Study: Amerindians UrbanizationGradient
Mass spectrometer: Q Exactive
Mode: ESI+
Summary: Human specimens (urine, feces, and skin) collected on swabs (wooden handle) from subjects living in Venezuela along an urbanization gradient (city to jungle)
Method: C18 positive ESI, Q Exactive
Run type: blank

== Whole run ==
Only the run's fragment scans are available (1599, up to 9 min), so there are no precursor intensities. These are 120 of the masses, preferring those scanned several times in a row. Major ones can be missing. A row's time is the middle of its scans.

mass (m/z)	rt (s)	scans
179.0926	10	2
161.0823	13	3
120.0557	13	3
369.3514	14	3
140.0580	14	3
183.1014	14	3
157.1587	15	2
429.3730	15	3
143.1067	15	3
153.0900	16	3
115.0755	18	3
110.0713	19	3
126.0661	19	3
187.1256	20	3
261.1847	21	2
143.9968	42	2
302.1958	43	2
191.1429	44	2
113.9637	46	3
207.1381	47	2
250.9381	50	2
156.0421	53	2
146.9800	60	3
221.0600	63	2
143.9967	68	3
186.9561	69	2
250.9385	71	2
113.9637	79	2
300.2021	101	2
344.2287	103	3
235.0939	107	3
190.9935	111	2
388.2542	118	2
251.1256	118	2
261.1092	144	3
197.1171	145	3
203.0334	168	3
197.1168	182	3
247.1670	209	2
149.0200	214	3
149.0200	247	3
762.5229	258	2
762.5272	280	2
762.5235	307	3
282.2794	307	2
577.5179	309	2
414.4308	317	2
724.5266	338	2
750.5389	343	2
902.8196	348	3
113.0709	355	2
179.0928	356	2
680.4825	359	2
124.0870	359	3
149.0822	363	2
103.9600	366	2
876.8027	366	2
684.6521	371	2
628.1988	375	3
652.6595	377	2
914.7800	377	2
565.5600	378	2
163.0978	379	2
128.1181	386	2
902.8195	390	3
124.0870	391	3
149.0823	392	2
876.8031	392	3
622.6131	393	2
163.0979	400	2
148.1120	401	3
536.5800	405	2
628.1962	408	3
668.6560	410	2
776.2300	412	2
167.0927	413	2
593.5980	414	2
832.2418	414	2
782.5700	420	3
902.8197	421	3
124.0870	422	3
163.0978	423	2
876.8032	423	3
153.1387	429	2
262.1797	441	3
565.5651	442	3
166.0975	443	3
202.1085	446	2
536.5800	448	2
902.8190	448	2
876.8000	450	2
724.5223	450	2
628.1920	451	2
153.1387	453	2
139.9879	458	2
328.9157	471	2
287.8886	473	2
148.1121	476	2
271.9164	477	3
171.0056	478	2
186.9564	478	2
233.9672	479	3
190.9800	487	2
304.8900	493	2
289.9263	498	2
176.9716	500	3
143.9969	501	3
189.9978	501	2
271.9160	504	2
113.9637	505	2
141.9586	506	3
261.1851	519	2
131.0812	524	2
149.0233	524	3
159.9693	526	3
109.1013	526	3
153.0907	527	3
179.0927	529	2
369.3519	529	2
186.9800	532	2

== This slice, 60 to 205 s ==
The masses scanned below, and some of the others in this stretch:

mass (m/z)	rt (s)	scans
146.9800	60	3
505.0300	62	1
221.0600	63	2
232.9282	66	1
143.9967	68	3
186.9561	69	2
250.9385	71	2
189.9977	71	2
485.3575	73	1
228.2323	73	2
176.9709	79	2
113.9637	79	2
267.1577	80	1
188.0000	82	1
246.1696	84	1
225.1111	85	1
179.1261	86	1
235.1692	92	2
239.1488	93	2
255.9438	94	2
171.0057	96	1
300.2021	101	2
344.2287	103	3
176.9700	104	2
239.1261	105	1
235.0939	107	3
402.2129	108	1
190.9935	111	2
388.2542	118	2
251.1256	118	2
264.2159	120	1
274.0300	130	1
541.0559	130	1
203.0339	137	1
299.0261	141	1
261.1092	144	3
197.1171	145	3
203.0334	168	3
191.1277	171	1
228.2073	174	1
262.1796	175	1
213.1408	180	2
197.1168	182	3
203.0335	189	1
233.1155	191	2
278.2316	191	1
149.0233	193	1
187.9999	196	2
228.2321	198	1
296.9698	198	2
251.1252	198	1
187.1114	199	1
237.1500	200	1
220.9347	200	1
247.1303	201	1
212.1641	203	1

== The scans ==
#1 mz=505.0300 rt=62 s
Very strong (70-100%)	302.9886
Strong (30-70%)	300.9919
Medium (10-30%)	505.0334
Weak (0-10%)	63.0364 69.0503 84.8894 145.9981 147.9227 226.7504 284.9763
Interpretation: Tentative formulas, best first: C23H15NaO10P+, score 0.11.

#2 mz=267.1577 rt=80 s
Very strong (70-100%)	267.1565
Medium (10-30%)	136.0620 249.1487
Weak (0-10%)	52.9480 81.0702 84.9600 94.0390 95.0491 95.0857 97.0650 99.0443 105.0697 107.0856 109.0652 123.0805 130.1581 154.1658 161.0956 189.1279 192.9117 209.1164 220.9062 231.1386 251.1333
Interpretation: By mass alone: 130.1581 C8H20N+, 107.0856 C8H11+, 105.0697 C8H9+, 95.0857 C7H11+, 81.0702 C6H9+.

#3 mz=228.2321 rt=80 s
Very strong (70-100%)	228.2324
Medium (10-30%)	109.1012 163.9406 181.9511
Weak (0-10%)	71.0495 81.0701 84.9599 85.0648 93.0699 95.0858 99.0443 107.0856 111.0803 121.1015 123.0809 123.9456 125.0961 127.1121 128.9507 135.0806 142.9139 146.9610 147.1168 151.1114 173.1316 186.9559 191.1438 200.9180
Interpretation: Best ion formula, uncertain: C14H30NO+. This scan alone may not settle the call.

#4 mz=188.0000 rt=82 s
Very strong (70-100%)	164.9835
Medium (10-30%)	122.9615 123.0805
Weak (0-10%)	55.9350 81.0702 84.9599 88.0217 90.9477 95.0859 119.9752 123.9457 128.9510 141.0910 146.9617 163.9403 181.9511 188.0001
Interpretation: Likely inorganic or metal-containing ion. This scan alone may not settle the call. Confidence 0.77.

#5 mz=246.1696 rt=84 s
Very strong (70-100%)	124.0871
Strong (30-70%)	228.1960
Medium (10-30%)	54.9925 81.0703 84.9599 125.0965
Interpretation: Best ion formula, uncertain: C12H24NO4+. This scan alone may not settle the call.

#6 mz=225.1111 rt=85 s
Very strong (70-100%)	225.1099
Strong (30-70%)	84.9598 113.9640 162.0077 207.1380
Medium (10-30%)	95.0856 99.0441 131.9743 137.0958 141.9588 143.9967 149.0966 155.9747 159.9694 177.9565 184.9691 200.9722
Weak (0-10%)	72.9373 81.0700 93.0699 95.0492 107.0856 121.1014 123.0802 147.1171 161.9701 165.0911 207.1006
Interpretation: Best ion formula, uncertain: C10H18NaO4+. Much of the strong signal is not assigned to this ion.

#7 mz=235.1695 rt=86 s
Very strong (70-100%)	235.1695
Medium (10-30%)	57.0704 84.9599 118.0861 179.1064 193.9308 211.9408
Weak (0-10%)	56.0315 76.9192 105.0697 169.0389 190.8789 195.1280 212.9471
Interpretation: Best ion formula, uncertain: C15H23O2+.

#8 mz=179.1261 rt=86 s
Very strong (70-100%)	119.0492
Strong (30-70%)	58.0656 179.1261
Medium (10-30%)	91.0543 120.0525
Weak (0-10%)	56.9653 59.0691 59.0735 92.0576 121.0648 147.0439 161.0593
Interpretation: Ion formula C11H16NO+; adduct and structure open. The selected precursor is its M+1 isotope peak. Confidence 0.98.

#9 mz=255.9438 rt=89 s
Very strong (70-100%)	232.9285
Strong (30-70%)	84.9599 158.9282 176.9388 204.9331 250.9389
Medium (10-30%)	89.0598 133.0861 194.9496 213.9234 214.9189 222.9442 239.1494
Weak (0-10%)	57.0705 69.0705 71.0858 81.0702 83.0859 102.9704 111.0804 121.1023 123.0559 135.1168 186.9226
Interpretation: Likely inorganic or metal-containing ion. Confidence 0.80.

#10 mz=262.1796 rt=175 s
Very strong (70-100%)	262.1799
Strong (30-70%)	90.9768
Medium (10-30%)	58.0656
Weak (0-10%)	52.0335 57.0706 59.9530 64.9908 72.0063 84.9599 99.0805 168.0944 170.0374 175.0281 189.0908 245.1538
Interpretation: Neutral losses: NH3 to 245.1538. By mass alone: 58.0656 C3H8N+, 57.0706 C4H9+.

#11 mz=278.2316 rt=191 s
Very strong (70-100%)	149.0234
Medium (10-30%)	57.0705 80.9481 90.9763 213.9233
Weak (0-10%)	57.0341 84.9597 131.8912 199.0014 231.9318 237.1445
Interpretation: By mass alone: 57.0705 C4H9+, 57.0341 C3H5O+.

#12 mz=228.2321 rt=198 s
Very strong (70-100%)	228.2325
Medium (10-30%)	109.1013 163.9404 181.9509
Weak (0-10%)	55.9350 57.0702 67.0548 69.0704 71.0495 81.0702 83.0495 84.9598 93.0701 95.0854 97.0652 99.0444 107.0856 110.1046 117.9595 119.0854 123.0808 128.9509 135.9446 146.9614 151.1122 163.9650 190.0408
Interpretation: Best ion formula, uncertain: C14H30NO+. This scan alone may not settle the call.

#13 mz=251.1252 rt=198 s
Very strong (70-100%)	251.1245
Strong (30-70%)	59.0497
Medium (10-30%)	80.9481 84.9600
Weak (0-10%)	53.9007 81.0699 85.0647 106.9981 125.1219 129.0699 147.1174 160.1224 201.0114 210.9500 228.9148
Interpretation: By mass alone: 81.0699 C6H9+, 59.0497 C3H7O+.

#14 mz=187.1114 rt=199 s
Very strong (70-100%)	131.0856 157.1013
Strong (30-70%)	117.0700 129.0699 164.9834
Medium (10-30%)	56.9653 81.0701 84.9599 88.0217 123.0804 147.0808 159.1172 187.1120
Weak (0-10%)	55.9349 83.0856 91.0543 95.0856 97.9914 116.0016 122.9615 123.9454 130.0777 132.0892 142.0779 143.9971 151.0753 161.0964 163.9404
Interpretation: Best ion formula, uncertain: C13H15O+. Confidence 0.77.
Peak formulas, by exact mass: 81.0701 = C6H9+; 83.0856 = C6H11+; 91.0543 = C7H7+ loss of C6H8O; 95.0856 = C7H11+ loss of C6H4O; 117.0700 = C9H9+ loss of C4H6O; 123.0804 = C8H11O+ loss of C5H4; 129.0699 = C10H9+ loss of C3H6O; 131.0856 = C10H11+ loss of C3H4O; 147.0808 = C10H11O+ loss of C3H4; 157.1013 = C12H13+ loss of CH2O; 159.1172 = C12H15+ loss of CO; 161.0964 = C11H13O+ loss of C2H2; 187.1120 = C13H15O+ (precursor)

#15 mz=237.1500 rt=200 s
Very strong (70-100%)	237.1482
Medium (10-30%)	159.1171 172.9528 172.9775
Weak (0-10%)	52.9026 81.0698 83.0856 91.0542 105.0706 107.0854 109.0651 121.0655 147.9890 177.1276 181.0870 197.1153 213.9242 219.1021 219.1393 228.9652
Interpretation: C14H21O3+; most likely C14H20O3 as [M+H]+. No structure assigned. This scan alone may not settle the call. Confidence 0.80.
Peak formulas, by exact mass: 81.0698 = C6H9+; 83.0856 = C6H11+; 91.0542 = C7H7+; 105.0706 = C8H9+; 107.0854 = C8H11+; 109.0651 = C7H9O+; 121.0655 = C8H9O+; 159.1171 = C12H15+ loss of C2H6O3; 177.1276 = C12H17O+ loss of C2H4O2; 181.0870 = C10H13O3+ loss of C4H8; 219.1393 = C14H19O2+ loss of H2O; 237.1482 = C14H21O3+ (precursor)

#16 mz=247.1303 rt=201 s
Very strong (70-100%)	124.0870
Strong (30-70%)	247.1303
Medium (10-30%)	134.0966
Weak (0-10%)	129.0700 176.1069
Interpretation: C11H15N6O+; most likely C11H14N6O as [M+H]+. No structure assigned. Confidence 0.79.
Peak formulas, by exact mass: 124.0870 = C6H10N3+; 247.1303 = C11H15N6O+ (precursor)

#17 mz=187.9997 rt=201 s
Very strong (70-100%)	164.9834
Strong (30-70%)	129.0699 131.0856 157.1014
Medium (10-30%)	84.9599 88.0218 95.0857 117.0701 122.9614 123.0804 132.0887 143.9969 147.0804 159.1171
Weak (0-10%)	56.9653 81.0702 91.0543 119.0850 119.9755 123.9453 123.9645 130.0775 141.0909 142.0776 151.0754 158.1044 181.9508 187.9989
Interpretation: Likely inorganic or metal-containing ion. This scan alone may not settle the call. Confidence 0.77.

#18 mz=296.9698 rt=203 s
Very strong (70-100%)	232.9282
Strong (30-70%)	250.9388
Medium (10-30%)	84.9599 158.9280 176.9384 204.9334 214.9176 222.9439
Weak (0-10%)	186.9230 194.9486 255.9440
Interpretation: Likely inorganic or metal-containing ion. Confidence 0.80.

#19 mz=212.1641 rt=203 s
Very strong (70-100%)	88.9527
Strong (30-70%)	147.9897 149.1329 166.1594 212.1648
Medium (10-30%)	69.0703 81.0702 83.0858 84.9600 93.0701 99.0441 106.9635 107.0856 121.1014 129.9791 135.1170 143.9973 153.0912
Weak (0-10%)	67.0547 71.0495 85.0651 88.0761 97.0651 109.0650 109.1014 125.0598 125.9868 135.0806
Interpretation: Best ion formula, uncertain: C12H22NO2+. Confidence 0.74.
Peak formulas, by exact mass: 67.0547 = C5H7+; 69.0703 = C5H9+; 71.0495 = C4H7O+; 81.0702 = C6H9+; 83.0858 = C6H11+; 85.0651 = C5H9O+; 88.0761 = C4H10NO+; 93.0701 = C7H9+; 97.0651 = C6H9O+; 99.0441 = C5H7O2+; 107.0856 = C8H11+; 109.0650 = C7H9O+; 109.1014 = C8H13+; 121.1014 = C9H13+ loss of C3H9NO2; 125.0598 = C7H9O2+ loss of C5H13N; 135.0806 = C9H11O+; 135.1170 = C10H15+ loss of C2H7NO2; 149.1329 = C11H17+ loss of CH5NO2; 153.0912 = C9H13O2+ loss of C3H9N; 166.1594 = C11H20N+ loss of CH2O2; 212.1648 = C12H22NO2+ (precursor)

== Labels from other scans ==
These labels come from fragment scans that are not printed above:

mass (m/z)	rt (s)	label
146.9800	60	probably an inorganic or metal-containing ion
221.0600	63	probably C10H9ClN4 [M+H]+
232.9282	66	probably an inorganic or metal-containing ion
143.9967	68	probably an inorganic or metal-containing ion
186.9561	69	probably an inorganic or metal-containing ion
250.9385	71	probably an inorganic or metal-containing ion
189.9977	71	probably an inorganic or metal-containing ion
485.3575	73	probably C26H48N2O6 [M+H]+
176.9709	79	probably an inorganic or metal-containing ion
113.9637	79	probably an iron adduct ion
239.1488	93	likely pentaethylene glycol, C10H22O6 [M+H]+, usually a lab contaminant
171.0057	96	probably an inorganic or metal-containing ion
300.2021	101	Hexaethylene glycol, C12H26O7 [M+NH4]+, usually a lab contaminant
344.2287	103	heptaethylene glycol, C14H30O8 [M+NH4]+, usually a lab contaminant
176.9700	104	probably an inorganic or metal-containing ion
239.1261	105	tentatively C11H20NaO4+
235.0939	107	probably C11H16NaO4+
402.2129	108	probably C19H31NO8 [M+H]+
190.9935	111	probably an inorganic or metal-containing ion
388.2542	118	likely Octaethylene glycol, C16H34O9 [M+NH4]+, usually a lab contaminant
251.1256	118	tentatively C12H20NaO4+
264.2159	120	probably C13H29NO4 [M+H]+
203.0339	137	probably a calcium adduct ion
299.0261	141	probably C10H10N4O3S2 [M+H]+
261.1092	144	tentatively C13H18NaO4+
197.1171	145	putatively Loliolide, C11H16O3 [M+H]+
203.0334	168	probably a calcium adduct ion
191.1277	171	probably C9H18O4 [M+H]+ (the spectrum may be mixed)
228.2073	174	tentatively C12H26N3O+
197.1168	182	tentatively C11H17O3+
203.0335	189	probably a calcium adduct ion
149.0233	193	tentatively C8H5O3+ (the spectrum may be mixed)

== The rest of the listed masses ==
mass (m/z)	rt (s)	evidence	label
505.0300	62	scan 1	unknown
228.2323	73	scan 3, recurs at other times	tentatively C14H30NO+ (perhaps background, or a peak's tail)
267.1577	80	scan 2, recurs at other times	unknown (perhaps background, or a peak's tail)
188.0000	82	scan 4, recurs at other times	probably an inorganic or metal-containing ion (perhaps background, or a peak's tail)
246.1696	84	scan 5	tentatively C12H24NO4+
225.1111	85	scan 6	tentatively C10H18NaO4+ (the spectrum may be mixed)
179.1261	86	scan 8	perhaps an isotope peak of C11H16NO+
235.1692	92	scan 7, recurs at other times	tentatively C15H23O2+ (perhaps background, or a peak's tail)
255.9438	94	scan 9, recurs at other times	probably an inorganic or metal-containing ion (perhaps background, or a peak's tail)
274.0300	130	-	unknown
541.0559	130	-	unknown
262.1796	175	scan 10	unknown
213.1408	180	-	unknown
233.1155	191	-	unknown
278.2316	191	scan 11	unknown
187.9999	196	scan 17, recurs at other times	probably an inorganic or metal-containing ion (perhaps background, or a peak's tail)
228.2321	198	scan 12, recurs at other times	tentatively C14H30NO+ (perhaps background, or a peak's tail)
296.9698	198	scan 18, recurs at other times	probably an inorganic or metal-containing ion (perhaps background, or a peak's tail)
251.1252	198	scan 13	unknown
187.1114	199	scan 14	tentatively C13H15O+
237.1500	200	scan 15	probably C14H20O3 [M+H]+
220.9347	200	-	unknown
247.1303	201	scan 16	probably C11H14N6O [M+H]+
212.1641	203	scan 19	tentatively C12H22NO2+